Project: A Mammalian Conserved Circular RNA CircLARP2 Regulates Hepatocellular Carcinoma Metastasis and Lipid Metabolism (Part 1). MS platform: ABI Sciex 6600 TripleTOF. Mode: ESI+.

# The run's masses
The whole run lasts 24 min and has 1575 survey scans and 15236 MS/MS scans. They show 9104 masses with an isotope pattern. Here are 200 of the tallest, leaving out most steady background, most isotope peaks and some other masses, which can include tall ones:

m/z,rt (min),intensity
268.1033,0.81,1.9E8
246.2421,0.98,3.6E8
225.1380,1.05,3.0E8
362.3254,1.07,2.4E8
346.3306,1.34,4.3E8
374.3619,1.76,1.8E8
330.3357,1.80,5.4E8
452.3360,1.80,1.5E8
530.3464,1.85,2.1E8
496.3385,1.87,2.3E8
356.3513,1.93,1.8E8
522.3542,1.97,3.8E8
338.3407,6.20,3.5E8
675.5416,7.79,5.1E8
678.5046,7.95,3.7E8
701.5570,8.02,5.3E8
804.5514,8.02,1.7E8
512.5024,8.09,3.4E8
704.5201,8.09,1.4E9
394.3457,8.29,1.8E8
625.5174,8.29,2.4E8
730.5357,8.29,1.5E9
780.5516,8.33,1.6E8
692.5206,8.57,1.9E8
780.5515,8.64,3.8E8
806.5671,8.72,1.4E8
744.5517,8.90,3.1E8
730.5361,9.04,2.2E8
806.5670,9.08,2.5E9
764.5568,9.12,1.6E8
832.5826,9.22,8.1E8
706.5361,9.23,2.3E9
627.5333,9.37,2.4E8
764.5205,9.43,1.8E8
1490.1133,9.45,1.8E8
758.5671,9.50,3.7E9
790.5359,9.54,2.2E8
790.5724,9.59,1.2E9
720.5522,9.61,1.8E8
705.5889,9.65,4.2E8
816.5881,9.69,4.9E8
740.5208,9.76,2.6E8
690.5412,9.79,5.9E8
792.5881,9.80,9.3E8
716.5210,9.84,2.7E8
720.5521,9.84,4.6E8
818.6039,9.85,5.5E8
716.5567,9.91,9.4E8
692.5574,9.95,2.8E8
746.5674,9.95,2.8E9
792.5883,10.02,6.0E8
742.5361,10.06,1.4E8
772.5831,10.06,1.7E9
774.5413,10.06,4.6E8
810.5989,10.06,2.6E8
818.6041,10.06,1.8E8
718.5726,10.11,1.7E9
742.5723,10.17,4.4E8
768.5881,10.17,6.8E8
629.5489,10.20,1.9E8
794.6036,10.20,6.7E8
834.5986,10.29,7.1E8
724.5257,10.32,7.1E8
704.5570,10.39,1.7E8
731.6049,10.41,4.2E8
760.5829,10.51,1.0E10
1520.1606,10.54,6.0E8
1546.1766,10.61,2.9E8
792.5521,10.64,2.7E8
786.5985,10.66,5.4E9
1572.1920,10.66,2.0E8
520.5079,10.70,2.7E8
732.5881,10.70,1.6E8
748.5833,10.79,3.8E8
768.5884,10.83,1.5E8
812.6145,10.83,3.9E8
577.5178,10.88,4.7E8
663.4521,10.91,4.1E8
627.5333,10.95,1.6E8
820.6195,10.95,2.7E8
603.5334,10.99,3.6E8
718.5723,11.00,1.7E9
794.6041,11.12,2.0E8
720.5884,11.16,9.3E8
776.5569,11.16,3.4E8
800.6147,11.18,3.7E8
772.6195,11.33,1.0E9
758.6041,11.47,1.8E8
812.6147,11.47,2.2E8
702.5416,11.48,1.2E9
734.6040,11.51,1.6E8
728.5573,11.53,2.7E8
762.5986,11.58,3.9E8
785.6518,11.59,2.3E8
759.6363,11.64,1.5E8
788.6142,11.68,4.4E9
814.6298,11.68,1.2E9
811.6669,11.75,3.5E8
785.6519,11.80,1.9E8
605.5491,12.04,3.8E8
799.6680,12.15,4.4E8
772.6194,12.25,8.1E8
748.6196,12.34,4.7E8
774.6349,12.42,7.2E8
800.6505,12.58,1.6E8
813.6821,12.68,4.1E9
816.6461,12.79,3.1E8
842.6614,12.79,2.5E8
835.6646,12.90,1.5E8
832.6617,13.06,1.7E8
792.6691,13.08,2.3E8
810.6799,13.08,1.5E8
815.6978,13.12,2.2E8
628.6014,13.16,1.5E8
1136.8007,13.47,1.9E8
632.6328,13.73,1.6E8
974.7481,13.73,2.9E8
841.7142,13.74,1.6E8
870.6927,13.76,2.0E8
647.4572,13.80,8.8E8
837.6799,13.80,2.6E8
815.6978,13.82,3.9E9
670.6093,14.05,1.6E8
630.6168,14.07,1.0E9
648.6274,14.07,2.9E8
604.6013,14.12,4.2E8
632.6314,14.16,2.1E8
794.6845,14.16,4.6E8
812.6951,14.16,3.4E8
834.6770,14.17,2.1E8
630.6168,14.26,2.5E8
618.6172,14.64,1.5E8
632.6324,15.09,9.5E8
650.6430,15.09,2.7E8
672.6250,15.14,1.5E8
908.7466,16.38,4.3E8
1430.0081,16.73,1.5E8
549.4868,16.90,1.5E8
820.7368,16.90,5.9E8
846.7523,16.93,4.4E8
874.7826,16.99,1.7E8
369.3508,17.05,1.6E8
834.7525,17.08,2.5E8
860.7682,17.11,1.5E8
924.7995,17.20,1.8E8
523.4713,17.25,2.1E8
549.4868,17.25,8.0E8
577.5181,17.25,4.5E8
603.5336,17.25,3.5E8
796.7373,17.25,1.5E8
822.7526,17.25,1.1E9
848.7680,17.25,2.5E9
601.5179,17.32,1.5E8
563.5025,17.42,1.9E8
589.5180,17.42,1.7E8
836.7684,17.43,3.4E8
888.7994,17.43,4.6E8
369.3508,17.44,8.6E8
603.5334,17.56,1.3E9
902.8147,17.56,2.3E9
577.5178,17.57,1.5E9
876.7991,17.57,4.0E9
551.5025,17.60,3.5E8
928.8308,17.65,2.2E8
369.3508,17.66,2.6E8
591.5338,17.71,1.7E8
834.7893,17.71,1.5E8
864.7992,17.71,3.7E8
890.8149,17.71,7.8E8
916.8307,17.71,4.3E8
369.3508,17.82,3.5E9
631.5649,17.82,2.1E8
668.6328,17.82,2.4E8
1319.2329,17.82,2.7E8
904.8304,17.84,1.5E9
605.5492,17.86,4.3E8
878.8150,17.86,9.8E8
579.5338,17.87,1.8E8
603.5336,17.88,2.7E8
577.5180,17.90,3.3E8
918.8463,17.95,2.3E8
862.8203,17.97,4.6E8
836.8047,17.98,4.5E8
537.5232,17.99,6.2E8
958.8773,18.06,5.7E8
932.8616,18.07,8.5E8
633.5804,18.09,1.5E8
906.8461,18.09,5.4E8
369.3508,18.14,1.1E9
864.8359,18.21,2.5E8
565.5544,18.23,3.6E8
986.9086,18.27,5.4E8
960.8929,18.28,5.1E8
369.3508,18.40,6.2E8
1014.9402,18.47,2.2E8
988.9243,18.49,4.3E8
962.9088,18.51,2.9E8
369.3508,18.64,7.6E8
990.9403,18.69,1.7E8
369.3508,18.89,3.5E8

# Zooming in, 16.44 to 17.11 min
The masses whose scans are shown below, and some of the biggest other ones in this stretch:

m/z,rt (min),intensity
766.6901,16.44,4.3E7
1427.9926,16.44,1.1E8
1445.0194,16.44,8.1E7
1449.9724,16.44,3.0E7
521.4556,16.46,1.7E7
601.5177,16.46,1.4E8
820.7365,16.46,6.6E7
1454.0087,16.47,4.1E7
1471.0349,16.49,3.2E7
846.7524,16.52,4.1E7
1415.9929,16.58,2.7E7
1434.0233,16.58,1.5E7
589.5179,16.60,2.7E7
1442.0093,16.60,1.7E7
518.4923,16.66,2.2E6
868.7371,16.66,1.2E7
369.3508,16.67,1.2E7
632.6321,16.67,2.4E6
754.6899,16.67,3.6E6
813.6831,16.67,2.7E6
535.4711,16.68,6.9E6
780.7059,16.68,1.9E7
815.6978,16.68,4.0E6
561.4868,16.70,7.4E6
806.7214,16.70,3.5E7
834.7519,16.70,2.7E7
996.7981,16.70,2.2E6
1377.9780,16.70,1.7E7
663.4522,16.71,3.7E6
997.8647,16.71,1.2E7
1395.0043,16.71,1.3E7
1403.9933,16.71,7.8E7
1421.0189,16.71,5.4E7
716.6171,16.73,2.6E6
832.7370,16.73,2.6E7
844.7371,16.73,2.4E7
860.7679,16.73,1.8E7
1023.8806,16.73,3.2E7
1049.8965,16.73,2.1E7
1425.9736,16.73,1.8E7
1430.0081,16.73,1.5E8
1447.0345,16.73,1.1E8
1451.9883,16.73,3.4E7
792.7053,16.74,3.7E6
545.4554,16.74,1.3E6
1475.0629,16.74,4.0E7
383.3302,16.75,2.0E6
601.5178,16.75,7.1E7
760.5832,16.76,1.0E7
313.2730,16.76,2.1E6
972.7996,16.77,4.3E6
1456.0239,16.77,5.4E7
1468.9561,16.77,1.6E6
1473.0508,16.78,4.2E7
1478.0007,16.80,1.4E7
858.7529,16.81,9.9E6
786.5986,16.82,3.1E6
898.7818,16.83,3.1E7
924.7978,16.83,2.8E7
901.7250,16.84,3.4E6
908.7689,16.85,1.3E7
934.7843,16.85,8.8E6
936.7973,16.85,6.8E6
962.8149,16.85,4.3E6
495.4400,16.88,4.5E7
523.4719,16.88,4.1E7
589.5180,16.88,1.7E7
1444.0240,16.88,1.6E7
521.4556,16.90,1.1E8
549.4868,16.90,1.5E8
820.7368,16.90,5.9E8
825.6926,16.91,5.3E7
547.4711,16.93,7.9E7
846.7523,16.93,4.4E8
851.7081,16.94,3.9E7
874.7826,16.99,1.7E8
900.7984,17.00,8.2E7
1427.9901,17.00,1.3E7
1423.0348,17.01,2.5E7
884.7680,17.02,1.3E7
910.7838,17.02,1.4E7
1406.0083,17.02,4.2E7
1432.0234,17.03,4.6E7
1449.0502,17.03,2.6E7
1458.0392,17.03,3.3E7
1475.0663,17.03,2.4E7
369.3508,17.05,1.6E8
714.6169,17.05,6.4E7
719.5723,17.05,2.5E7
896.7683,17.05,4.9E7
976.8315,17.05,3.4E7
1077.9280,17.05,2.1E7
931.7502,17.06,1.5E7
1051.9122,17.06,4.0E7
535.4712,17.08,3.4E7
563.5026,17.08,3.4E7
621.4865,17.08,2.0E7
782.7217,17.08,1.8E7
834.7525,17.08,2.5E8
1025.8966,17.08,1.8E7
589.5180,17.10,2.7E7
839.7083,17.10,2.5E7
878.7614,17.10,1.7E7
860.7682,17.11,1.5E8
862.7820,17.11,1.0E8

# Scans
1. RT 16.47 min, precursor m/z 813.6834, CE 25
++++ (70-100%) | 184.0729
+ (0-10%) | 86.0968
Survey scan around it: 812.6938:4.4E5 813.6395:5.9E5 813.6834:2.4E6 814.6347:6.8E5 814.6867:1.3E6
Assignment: Ion C47H94N2O6P+, likely [M+H]+ of C47H93N2O6P; structure open. Estimated probability 0.99.
Peaks: 184.0729 C5H15NO4P+

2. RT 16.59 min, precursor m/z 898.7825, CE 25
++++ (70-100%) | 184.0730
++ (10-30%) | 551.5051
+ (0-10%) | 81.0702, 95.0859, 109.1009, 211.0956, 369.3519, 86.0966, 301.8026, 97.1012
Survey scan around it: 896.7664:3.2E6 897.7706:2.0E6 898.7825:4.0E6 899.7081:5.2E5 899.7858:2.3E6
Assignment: Low-mass fragments fit 109.1009 C8H13+, 95.0859 C7H11+, 81.0702 C6H9+.

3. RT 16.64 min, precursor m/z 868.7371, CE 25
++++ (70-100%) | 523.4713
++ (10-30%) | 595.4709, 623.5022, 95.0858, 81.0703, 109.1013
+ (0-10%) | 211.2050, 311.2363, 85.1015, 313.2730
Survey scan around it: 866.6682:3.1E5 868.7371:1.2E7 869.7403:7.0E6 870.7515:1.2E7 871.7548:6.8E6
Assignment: Ion C55H98NO6+, likely [M+NH4]+ of C55H94O6; structure open. Estimated probability 0.99. Likely class: Glycerolipids.
Peaks: 623.5022 C41H67O4+; 595.4709 C39H63O4+; 523.4713 C33H63O4+; 313.2730 C19H37O3+; 311.2363 C22H31O+; 211.2050 C14H27O+; 109.1013 C8H13+; 95.0858 C7H11+; 85.1015 C6H13+; 81.0703 C6H9+

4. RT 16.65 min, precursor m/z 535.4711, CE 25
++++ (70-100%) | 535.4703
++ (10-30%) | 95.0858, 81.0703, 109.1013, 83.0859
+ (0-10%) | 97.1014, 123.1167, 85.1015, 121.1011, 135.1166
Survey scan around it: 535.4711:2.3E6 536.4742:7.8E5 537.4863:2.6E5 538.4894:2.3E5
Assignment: Composition C34H63O4+; not identified further. Estimated probability 0.99.
Peaks: 535.4703 C34H63O4+ (precursor); 135.1166 C10H15+; 123.1167 C9H15+; 121.1011 C9H13+; 109.1013 C8H13+; 97.1014 C7H13+; 95.0858 C7H11+; 85.1015 C6H13+; 83.0859 C6H11+; 81.0703 C6H9+

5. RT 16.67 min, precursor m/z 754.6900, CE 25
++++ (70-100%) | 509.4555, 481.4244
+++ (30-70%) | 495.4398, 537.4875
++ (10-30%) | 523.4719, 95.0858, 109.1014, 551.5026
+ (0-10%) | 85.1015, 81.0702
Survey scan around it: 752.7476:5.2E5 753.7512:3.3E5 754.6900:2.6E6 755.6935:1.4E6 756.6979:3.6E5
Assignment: Level 3: TG 43:0 | C46H88O6 | [M+NH4]+. Only the total of carbons and double bonds is known.
Peaks: 551.5026 C35H67O4+; 537.4875 C34H65O4+; 523.4719 C33H63O4+; 509.4555 C32H61O4+; 495.4398 C31H59O4+; 481.4244 C30H57O4+; 109.1014 C8H13+; 95.0858 C7H11+; 85.1015 C6H13+; 81.0702 C6H9+

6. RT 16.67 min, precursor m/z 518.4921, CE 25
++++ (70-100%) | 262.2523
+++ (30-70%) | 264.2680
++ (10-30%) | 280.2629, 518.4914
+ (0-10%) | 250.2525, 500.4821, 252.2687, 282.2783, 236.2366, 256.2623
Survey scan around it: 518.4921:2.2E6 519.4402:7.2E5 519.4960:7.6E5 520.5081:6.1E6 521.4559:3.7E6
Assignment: Fragments are those of a ceramide. Mass fits Cer 34:2;O2, C34H65NO3, as [M+H-H2O]+. Only the total of carbons and double bonds is known.
Peaks: 518.4914 C34H64NO2+ (precursor); 500.4821 C34H62NO+; 280.2629 C18H34NO+; 264.2680 C18H34N+; 262.2523 C18H32N+; 252.2687 C17H34N+; 250.2525 C17H32N+; 236.2366 C16H30N+

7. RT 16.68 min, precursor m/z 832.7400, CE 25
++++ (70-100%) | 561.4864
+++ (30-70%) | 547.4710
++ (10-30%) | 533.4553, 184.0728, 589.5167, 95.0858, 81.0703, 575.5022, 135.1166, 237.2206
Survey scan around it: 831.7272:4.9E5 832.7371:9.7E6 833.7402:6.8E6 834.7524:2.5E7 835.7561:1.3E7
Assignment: Level 3: TG 49:3 | C52H94O6 | [M+NH4]+. Only the total of carbons and double bonds is known.
Peaks: 575.5022 C37H67O4+; 547.4710 C35H63O4+; 533.4553 C34H61O4+; 237.2206 C16H29O+; 135.1166 C10H15+; 95.0858 C7H11+; 81.0703 C6H9+

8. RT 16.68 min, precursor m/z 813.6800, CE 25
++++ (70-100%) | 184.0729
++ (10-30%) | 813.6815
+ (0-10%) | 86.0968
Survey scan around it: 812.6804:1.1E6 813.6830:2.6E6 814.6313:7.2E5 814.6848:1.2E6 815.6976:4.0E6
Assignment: Ion C47H94N2O6P+, likely [M+H]+ of C47H93N2O6P; structure open. Estimated probability 0.99.
Peaks: 813.6815 C47H94N2O6P+ (precursor); 184.0729 C5H15NO4P+

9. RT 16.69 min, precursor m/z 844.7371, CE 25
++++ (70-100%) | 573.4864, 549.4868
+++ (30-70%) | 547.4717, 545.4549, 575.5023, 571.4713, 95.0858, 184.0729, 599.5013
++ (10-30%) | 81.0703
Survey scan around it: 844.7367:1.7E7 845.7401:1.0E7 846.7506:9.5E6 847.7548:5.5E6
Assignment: Lipid: TG 50:4 (C53H94O6, [M+NH4]+).
Peaks: 575.5023 C37H67O4+; 573.4864 C37H65O4+; 571.4713 C37H63O4+; 549.4868 C35H65O4+; 547.4717 C35H63O4+; 95.0858 C7H11+; 81.0703 C6H9+

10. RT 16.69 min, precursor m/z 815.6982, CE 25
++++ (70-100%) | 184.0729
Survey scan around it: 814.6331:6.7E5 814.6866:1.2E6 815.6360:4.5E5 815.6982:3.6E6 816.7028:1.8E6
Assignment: Ion C47H96N2O6P+, likely [M+H]+ of C47H95N2O6P; structure open. Estimated probability 0.95.
Peaks: 184.0729 C5H15NO4P+

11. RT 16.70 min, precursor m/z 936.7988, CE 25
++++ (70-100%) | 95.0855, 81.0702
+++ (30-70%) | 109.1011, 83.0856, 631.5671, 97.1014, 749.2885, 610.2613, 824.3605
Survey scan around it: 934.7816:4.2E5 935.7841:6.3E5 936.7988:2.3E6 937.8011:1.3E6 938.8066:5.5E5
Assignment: Tentative composition C60H106NO6+.
Peaks: 631.5671 C41H75O4+; 109.1011 C8H13+; 97.1014 C7H13+; 95.0855 C7H11+; 83.0856 C6H11+; 81.0702 C6H9+

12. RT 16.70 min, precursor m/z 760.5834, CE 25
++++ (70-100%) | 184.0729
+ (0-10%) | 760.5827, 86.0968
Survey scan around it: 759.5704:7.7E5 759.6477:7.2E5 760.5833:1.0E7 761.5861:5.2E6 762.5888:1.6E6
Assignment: Ion C42H83NO8P+, likely [M+H]+ of C42H82NO8P; structure open. Estimated probability 0.94.
Peaks: 760.5827 C42H83NO8P+ (precursor); 184.0729 C5H15NO4P+

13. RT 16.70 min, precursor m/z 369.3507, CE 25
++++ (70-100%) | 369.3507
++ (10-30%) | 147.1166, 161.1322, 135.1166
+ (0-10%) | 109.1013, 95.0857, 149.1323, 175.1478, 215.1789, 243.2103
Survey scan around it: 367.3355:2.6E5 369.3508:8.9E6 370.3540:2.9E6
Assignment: Composition C27H45+; not identified further. Estimated probability 1.00. Likely class: Steroids and steroid derivatives.
Peaks: 369.3507 C27H45+ (precursor); 243.2103 C18H27+; 215.1789 C16H23+; 175.1478 C13H19+; 161.1322 C12H17+; 149.1323 C11H17+; 147.1166 C11H15+; 135.1166 C10H15+; 109.1013 C8H13+; 95.0857 C7H11+

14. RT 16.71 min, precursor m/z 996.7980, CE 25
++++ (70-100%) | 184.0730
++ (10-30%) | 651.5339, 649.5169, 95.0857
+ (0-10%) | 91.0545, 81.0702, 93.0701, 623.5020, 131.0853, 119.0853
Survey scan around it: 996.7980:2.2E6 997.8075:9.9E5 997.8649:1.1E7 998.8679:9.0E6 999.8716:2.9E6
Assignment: Low-mass fragments fit 131.0853 C10H11+, 119.0853 C9H11+, 95.0857 C7H11+, 93.0701 C7H9+, 91.0545 C7H7+, 81.0702 C6H9+.

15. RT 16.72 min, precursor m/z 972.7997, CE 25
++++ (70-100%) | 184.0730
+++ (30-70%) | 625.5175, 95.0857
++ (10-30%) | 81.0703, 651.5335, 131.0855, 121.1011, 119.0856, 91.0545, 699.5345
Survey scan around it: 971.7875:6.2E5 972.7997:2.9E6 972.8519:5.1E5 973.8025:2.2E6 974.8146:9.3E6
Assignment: triacylglycerol; TG 60:10; C63H102O6; [M+NH4]+.
Peaks: 699.5345 C47H71O4+; 651.5335 C43H71O4+; 131.0855 C10H11+; 121.1011 C9H13+; 119.0856 C9H11+; 95.0857 C7H11+; 91.0545 C7H7+; 81.0703 C6H9+

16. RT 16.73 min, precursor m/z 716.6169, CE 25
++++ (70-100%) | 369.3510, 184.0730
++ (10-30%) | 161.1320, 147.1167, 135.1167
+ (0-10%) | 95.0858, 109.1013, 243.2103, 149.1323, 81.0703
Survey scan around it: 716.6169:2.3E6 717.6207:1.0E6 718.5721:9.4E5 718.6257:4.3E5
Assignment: Low-mass fragments fit 149.1323 C11H17+, 147.1167 C11H15+, 135.1167 C10H15+, 109.1013 C8H13+, 95.0858 C7H11+, 81.0703 C6H9+.

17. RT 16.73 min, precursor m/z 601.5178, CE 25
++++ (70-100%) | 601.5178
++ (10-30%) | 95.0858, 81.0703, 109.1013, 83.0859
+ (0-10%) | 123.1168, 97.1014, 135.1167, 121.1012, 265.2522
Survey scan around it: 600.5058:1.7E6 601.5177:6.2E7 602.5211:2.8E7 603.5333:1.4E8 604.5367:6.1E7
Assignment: Composition C39H69O4+; not identified further. Estimated probability 1.00.
Peaks: 601.5178 C39H69O4+ (precursor); 265.2522 C18H33O+; 135.1167 C10H15+; 123.1168 C9H15+; 121.1012 C9H13+; 109.1013 C8H13+; 97.1014 C7H13+; 95.0858 C7H11+; 83.0859 C6H11+; 81.0703 C6H9+

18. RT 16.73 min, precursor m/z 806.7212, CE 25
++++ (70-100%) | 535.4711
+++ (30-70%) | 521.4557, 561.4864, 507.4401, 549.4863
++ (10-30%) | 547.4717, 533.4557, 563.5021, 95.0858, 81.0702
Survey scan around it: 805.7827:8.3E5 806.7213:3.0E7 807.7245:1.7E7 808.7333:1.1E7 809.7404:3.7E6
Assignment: Level 3: TG 47:2 | C50H92O6 | [M+NH4]+.
Peaks: 563.5021 C36H67O4+; 547.4717 C35H63O4+; 535.4711 C34H63O4+; 533.4557 C34H61O4+; 521.4557 C33H61O4+; 507.4401 C32H59O4+; 95.0858 C7H11+; 81.0702 C6H9+

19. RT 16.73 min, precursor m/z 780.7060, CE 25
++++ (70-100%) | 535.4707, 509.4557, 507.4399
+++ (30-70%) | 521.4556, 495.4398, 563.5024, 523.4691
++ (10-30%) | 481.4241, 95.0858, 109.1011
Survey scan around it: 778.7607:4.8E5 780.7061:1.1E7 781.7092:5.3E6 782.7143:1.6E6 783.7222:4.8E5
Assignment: triacylglycerol; TG 45:1; C48H90O6; [M+NH4]+. Sum composition; the individual chains are not resolved.
Peaks: 563.5024 C36H67O4+; 521.4556 C33H61O4+; 509.4557 C32H61O4+; 507.4399 C32H59O4+; 495.4398 C31H59O4+; 481.4241 C30H57O4+; 109.1011 C8H13+; 95.0858 C7H11+

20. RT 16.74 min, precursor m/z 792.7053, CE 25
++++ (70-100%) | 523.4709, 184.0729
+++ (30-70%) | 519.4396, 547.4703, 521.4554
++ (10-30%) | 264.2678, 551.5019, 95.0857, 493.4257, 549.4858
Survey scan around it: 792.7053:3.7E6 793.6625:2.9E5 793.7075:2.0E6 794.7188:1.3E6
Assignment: [M+NH4]+ of TG 46:2, C49H90O6 (rule-based lipid annotation).
Peaks: 523.4709 C33H63O4+; 521.4554 C33H61O4+; 519.4396 C33H59O4+; 493.4257 C31H57O4+; 95.0857 C7H11+

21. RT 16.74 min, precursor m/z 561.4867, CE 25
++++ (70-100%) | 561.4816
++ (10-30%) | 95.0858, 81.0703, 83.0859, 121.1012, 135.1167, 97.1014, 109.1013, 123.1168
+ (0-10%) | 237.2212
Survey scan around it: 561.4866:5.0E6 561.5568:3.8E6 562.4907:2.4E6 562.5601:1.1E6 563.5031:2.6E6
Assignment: Level 3: C18H32O2 | [2M+H]+ | FA 18:2 or isomer.
Peaks: 561.4816 C36H65O4+ (precursor); 135.1167 C10H15+; 123.1168 C9H15+; 121.1012 C9H13+; 109.1013 C8H13+; 97.1014 C7H13+; 95.0858 C7H11+; 83.0859 C6H11+; 81.0703 C6H9+

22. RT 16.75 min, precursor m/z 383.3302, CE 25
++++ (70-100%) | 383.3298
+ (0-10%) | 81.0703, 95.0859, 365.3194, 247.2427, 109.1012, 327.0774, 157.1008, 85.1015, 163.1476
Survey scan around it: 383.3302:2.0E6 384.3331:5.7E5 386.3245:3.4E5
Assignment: Composition C27H43O+; not identified further. Estimated probability 1.00.
Peaks: 383.3298 C27H43O+ (precursor); 365.3194 C27H41+; 247.2427 C18H31+; 163.1476 C12H19+; 157.1008 C12H13+; 109.1012 C8H13+; 95.0859 C7H11+; 85.1015 C6H13+; 81.0703 C6H9+

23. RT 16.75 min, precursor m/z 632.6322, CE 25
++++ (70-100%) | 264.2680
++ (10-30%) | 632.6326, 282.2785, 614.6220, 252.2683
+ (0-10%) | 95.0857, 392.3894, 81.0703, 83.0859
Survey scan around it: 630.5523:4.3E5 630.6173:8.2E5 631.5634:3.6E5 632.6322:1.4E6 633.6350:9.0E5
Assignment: Composition C42H82NO2+; not identified further. Estimated probability 1.00.
Peaks: 632.6326 C42H82NO2+ (precursor); 614.6220 C42H80NO+; 282.2785 C18H36NO+; 264.2680 C18H34N+; 252.2683 C17H34N+; 95.0857 C7H11+

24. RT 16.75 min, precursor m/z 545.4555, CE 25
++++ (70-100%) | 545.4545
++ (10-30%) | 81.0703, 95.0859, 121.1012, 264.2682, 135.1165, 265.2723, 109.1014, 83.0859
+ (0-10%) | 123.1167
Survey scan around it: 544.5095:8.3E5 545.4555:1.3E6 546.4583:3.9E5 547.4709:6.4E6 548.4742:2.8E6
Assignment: Composition C35H61O4+; not identified further. Estimated probability 1.00.
Peaks: 545.4545 C35H61O4+ (precursor); 135.1165 C10H15+; 123.1167 C9H15+; 121.1012 C9H13+; 109.1014 C8H13+; 95.0859 C7H11+; 83.0859 C6H11+; 81.0703 C6H9+

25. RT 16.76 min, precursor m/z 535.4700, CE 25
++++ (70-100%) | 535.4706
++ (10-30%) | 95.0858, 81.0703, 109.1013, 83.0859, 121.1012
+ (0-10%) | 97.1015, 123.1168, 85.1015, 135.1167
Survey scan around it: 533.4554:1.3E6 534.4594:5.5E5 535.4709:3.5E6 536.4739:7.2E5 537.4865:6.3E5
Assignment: Appears at about the same time as scan 18, which has this ion among its fragments, so it may be a piece formed before the scan. From this scan alone: Tentative composition C34H63O4+.
Peaks: 535.4706 C34H63O4+ (precursor); 135.1167 C10H15+; 123.1168 C9H15+; 121.1012 C9H13+; 109.1013 C8H13+; 97.1015 C7H13+; 95.0858 C7H11+; 85.1015 C6H13+; 83.0859 C6H11+; 81.0703 C6H9+

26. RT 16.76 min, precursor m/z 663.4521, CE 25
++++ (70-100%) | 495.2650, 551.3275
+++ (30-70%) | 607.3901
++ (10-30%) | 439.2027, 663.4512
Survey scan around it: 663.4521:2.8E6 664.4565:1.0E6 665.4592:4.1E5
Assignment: Tris(2,4-di-tert-butylphenyl)phosphate, C42H63O4P, [M+H]+, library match (level 2). SMILES CC(C)(C)c1ccc(OP(=O)(Oc2ccc(C(C)(C)C)cc2C(C)(C)C)Oc2ccc(C(C)(C)C)cc2C(C)(C)C)c(C(C)(C)C)c1.
Peaks: 663.4512 C42H64O4P+ (precursor); 607.3901 C38H56O4P+; 551.3275 C34H48O4P+; 495.2650 C30H40O4P+; 439.2027 C26H32O4P+

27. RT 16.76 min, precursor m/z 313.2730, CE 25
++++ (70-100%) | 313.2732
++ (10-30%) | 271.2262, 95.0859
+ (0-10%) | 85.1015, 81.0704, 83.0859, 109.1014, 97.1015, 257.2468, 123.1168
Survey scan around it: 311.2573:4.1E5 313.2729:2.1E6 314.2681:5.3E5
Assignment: Composition C19H37O3+; not identified further. Possibly formed in the source. Estimated probability 1.00.
Peaks: 313.2732 C19H37O3+ (precursor); 271.2262 C16H31O3+; 257.2468 C16H33O2+; 123.1168 C9H15+; 109.1014 C8H13+; 97.1015 C7H13+; 95.0859 C7H11+; 85.1015 C6H13+; 83.0859 C6H11+; 81.0704 C6H9+

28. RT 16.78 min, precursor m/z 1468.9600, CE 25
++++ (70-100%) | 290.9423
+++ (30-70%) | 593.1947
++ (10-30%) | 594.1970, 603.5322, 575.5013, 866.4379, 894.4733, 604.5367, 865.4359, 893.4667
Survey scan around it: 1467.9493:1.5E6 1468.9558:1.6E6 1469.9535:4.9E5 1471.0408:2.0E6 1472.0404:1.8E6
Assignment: Unassigned.

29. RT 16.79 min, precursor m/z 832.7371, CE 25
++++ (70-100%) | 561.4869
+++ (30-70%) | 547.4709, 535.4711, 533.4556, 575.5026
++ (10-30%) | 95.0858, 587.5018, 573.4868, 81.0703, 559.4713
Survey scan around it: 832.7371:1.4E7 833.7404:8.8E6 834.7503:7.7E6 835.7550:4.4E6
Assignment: Lipid: TG 49:3 (C52H94O6, [M+NH4]+).
Peaks: 575.5026 C37H67O4+; 573.4868 C37H65O4+; 561.4869 C36H65O4+; 559.4713 C36H63O4+; 547.4709 C35H63O4+; 535.4711 C34H63O4+; 533.4556 C34H61O4+; 95.0858 C7H11+; 81.0703 C6H9+

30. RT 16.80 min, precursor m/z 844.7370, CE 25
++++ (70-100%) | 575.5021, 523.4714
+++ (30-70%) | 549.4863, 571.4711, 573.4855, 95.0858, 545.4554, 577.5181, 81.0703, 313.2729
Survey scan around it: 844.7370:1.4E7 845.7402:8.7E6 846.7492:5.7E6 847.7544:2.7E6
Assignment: Lipid: TG 50:4 (C53H94O6, [M+NH4]+).
Peaks: 577.5181 C37H69O4+; 575.5021 C37H67O4+; 571.4711 C37H63O4+; 545.4554 C35H61O4+; 523.4714 C33H63O4+; 95.0858 C7H11+; 81.0703 C6H9+

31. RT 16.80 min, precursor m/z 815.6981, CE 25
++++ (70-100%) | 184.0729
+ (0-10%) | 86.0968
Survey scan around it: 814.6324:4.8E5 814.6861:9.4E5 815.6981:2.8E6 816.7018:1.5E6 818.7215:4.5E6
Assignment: Ion C47H96N2O6P+, likely [M+H]+ of C47H95N2O6P; structure open. Estimated probability 0.95.
Peaks: 184.0729 C5H15NO4P+

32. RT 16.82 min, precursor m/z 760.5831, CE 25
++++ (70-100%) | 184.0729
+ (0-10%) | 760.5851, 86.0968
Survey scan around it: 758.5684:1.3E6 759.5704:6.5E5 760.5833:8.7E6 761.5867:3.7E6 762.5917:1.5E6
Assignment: Ion C42H83NO8P+, likely [M+H]+ of C42H82NO8P; structure open. Estimated probability 0.94.
Peaks: 760.5851 C42H83NO8P+ (precursor); 184.0729 C5H15NO4P+

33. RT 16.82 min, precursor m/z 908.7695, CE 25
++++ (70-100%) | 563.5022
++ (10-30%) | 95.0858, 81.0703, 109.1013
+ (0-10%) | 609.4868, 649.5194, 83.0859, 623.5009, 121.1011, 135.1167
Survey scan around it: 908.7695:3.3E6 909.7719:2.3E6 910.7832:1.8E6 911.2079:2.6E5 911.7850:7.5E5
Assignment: Ion C58H102NO6+, likely [M+NH4]+ of C58H98O6; structure open. Estimated probability 0.98.
Peaks: 649.5194 C43H69O4+; 609.4868 C40H65O4+; 563.5022 C36H67O4+; 135.1167 C10H15+; 121.1011 C9H13+; 109.1013 C8H13+; 95.0858 C7H11+; 83.0859 C6H11+; 81.0703 C6H9+

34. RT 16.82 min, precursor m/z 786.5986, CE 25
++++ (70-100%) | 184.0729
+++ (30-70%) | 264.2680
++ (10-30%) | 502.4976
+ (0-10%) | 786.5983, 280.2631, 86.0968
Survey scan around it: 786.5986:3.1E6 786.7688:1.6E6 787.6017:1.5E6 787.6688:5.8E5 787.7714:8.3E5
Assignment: [M+H]+ of PC 36:2, C44H84NO8P (rule-based lipid annotation).
Peaks: 786.5983 C44H85NO8P+ (precursor); 502.4976 C34H64NO+; 264.2680 C18H34N+; 184.0729 C5H15NO4P+

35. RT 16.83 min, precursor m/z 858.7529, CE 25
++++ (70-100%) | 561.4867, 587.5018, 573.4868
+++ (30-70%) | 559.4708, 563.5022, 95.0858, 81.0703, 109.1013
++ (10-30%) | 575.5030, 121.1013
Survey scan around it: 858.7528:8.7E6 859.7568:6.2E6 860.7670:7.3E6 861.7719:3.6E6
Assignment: triacylglycerol; TG 51:4; C54H96O6; [M+NH4]+.
Peaks: 575.5030 C37H67O4+; 573.4868 C37H65O4+; 563.5022 C36H67O4+; 561.4867 C36H65O4+; 559.4708 C36H63O4+; 121.1013 C9H13+; 109.1013 C8H13+; 95.0858 C7H11+; 81.0703 C6H9+

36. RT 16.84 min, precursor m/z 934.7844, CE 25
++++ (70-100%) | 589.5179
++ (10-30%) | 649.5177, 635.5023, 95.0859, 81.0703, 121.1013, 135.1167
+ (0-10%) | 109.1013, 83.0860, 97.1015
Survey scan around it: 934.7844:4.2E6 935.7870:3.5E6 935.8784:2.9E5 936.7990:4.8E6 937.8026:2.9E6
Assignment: Lipid: TG 57:8 (C60H100O6, [M+NH4]+).
Peaks: 649.5177 C43H69O4+; 635.5023 C42H67O4+; 589.5179 C38H69O4+; 135.1167 C10H15+; 121.1013 C9H13+; 109.1013 C8H13+; 97.1015 C7H13+; 95.0859 C7H11+; 83.0860 C6H11+; 81.0703 C6H9+

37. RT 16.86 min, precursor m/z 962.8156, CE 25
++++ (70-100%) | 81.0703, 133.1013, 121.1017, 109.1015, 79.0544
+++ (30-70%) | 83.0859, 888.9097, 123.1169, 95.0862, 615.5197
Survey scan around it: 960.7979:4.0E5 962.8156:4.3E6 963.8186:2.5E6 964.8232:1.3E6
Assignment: Ion C62H108NO6+, likely [M+NH4]+ of C62H104O6; structure open. Estimated probability 1.00. Likely class: Glycerolipids.
Peaks: 133.1013 C10H13+; 123.1169 C9H15+; 121.1017 C9H13+; 109.1015 C8H13+; 95.0862 C7H11+; 83.0859 C6H11+; 81.0703 C6H9+; 79.0544 C6H7+

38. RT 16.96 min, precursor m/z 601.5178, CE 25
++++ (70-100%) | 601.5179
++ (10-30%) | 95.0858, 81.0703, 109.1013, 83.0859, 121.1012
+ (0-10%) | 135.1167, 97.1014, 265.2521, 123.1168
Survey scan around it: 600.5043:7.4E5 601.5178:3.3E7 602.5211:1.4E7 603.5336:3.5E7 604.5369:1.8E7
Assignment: Composition C39H69O4+; not identified further. Estimated probability 1.00.
Peaks: 601.5179 C39H69O4+ (precursor); 265.2521 C18H33O+; 135.1167 C10H15+; 123.1168 C9H15+; 121.1012 C9H13+; 109.1013 C8H13+; 97.1014 C7H13+; 95.0858 C7H11+; 83.0859 C6H11+; 81.0703 C6H9+

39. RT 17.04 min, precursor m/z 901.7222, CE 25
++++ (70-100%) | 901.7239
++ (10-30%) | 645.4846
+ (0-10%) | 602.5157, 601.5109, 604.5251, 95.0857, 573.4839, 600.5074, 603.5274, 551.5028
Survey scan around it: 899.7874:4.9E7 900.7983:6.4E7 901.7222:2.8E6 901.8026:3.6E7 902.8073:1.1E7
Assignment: Composition C57H98NaO6+; not identified further. A better scan would help confirm this. The spectrum may be mixed.

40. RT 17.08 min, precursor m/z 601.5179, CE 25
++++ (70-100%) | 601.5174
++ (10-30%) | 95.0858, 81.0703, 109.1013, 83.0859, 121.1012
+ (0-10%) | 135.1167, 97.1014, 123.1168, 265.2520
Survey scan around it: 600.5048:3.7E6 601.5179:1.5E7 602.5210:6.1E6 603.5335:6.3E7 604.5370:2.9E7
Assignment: Composition C39H69O4+; not identified further. Estimated probability 1.00.
Peaks: 601.5174 C39H69O4+ (precursor); 265.2520 C18H33O+; 135.1167 C10H15+; 123.1168 C9H15+; 121.1012 C9H13+; 109.1013 C8H13+; 97.1014 C7H13+; 95.0858 C7H11+; 83.0859 C6H11+; 81.0703 C6H9+

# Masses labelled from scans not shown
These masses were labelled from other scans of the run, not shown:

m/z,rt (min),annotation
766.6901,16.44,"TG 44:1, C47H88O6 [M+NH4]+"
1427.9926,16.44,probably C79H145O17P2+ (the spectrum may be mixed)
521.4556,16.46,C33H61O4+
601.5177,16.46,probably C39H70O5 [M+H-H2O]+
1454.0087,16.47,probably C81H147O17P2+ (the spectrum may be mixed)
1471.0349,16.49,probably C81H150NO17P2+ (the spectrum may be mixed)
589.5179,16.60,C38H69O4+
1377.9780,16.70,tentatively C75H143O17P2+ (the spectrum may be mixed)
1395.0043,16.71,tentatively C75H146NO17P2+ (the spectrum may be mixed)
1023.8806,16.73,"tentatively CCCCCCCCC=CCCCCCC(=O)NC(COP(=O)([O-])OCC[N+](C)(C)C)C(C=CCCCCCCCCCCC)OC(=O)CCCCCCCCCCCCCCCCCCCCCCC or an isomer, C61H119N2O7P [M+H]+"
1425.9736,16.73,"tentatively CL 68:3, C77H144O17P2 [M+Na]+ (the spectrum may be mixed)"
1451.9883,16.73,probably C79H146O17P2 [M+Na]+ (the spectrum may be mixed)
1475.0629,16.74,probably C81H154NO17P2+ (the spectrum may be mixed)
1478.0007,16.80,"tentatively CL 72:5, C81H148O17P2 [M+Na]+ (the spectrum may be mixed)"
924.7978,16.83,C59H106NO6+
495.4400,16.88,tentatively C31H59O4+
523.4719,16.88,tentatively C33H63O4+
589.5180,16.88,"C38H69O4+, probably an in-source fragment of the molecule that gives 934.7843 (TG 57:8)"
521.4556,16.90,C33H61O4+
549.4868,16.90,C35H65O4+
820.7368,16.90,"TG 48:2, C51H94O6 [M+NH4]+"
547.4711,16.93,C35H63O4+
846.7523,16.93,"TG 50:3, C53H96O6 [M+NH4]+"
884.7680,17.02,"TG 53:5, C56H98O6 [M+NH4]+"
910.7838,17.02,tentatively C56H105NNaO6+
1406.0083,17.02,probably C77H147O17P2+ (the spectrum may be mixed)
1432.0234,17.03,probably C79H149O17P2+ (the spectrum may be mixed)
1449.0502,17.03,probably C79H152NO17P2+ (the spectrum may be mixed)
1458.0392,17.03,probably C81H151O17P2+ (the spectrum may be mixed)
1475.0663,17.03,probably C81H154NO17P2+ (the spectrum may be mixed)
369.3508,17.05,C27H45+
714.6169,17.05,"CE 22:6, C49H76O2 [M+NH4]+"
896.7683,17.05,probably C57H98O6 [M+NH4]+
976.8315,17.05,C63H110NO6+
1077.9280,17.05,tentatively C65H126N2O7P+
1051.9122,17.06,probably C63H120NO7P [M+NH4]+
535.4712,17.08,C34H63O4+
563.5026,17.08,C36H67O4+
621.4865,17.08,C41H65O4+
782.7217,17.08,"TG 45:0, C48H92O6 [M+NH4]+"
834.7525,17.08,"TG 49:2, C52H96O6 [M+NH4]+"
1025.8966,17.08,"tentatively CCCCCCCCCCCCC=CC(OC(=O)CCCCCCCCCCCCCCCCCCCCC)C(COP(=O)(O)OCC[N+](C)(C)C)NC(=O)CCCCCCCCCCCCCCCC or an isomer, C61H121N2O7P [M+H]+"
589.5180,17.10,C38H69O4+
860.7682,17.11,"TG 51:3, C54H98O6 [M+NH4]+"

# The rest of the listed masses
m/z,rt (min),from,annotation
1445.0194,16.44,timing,probably [M+NH4]+ of the molecule that gives 1427.9926 (C79H144O17P2)
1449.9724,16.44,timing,probably [M+Na]+ of the molecule that gives 1427.9926 (C79H144O17P2)
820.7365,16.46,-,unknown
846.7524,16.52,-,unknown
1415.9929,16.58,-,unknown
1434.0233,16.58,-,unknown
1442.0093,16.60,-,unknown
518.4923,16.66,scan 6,"Cer 34:2;O2, C34H65NO3 [M+H-H2O]+"
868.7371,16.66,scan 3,probably C55H94O6 [M+NH4]+
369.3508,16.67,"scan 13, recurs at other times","C27H45+ (perhaps background, or a peak's tail)"
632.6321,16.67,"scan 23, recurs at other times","C42H82NO2+ (perhaps background, or a peak's tail)"
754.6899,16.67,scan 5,"TG 43:0, C46H88O6 [M+NH4]+"
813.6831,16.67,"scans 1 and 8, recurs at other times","probably C47H93N2O6P [M+H]+ (perhaps background, or a peak's tail)"
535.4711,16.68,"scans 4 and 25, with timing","C34H63O4+, probably an in-source fragment of the molecule that gives 806.7214 (TG 47:2)"
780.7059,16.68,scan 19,"TG 45:1, C48H90O6 [M+NH4]+"
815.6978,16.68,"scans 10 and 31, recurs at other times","probably C47H95N2O6P [M+H]+ (perhaps background, or a peak's tail)"
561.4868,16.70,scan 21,"tentatively FA 18:2 or an isomer, C18H32O2 [2M+H]+"
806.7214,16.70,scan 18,"TG 47:2, C50H92O6 [M+NH4]+"
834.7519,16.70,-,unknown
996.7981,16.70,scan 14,unknown
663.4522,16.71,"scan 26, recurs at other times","putatively Tris(2,4-di-tert-butylphenyl)phosphate, C42H63O4P [M+H]+, usually a lab contaminant (perhaps background, or a peak's tail)"
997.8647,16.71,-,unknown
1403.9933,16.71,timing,probably [M+H]+ of the molecule that gives 1425.9736 (tentatively CL 68:3)
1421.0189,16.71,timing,probably [M+NH4]+ of the molecule that gives 1425.9736 (tentatively CL 68:3)
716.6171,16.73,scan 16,unknown
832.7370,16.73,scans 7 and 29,"TG 49:3, C52H94O6 [M+NH4]+"
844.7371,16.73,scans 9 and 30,"TG 50:4, C53H94O6 [M+NH4]+"
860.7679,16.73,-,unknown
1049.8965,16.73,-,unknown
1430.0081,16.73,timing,probably [M+H]+ of the molecule that gives 1451.9883 (C79H146O17P2)
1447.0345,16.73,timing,probably [M+NH4]+ of the molecule that gives 1451.9883 (C79H146O17P2)
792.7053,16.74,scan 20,"TG 46:2, C49H90O6 [M+NH4]+"
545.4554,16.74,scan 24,C35H61O4+
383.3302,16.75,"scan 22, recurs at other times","C27H43O+ (perhaps background, or a peak's tail)"
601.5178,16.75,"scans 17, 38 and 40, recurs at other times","C39H69O4+ (perhaps background, or a peak's tail)"
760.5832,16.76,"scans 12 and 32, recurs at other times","probably C42H82NO8P [M+H]+ (perhaps background, or a peak's tail)"
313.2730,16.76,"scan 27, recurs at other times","C19H37O3+ (perhaps background, or a peak's tail)"
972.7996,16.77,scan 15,"TG 60:10, C63H102O6 [M+NH4]+"
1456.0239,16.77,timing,probably [M+H]+ of the molecule that gives 1478.0007 (tentatively CL 72:5)
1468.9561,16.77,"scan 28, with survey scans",probably an isotope peak of 1467.9523
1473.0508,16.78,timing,probably [M+NH4]+ of the molecule that gives 1478.0007 (tentatively CL 72:5)
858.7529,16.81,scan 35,"TG 51:4, C54H96O6 [M+NH4]+"
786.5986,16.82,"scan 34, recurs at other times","PC 36:2, C44H84NO8P [M+H]+ (perhaps background, or a peak's tail)"
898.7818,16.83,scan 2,unknown
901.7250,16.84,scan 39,probably C57H98NaO6+ (the spectrum may be mixed)
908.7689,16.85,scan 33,probably C58H98O6 [M+NH4]+
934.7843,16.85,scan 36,"TG 57:8, C60H100O6 [M+NH4]+"
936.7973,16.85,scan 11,tentatively C60H106NO6+
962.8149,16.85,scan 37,probably C62H104O6 [M+NH4]+
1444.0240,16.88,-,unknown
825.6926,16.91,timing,probably [M+Na]+ of the molecule that gives 820.7368 (TG 48:2)
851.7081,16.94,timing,probably [M+Na]+ of the molecule that gives 846.7523 (TG 50:3)
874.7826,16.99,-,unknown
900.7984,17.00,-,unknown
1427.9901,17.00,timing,probably [M+Na]+ of the molecule that gives 1406.0083 (C77H146O17P2)
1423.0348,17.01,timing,probably [M+NH4]+ of the molecule that gives 1406.0083 (C77H146O17P2)
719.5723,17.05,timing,probably [M+Na]+ of the molecule that gives 714.6169 (CE 22:6)
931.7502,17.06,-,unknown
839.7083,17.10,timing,probably [M+Na]+ of the molecule that gives 834.7525 (TG 49:2)
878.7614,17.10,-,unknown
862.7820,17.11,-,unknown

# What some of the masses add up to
- At 16.44 min, 3 masses probably come from one molecule, C79H144O17P2: 1427.9926 [M+H]+, 1449.9724 [M+Na]+ and 1445.0194 [M+NH4]+.
- At 16.70 min, 2 masses probably come from one molecule, TG 47:2 (C50H92O6): 806.7214 [M+NH4]+ and 535.4711 fragment.
- At 16.73 min, 3 masses probably come from one molecule, tentatively CL 68:3 (C77H144O17P2): 1425.9736 [M+Na]+, 1403.9933 [M+H]+ and 1421.0189 [M+NH4]+.
- At 16.73 min, 3 masses probably come from one molecule, C79H146O17P2: 1451.9883 [M+Na]+, 1430.0081 [M+H]+ and 1447.0345 [M+NH4]+.
- At 16.80 min, 3 masses probably come from one molecule, tentatively CL 72:5 (C81H148O17P2): 1478.0007 [M+Na]+, 1456.0239 [M+H]+ and 1473.0508 [M+NH4]+.
- At 16.85 min, 2 masses probably come from one molecule, TG 57:8 (C60H100O6): 934.7843 [M+NH4]+ and 589.5180 fragment.
- At 16.90 min, 2 masses probably come from one molecule, TG 48:2 (C51H94O6): 820.7368 [M+NH4]+ and 825.6926 [M+Na]+.
- At 16.93 min, 2 masses probably come from one molecule, TG 50:3 (C53H96O6): 846.7523 [M+NH4]+ and 851.7081 [M+Na]+.
- At 17.02 min, 3 masses probably come from one molecule, C77H146O17P2: 1406.0083 [M+H]+, 1427.9901 [M+Na]+ and 1423.0348 [M+NH4]+.
- At 17.05 min, 2 masses probably come from one molecule, CE 22:6 (C49H76O2): 714.6169 [M+NH4]+ and 719.5723 [M+Na]+.
- At 17.08 min, 2 masses probably come from one molecule, TG 49:2 (C52H96O6): 834.7525 [M+NH4]+ and 839.7083 [M+Na]+.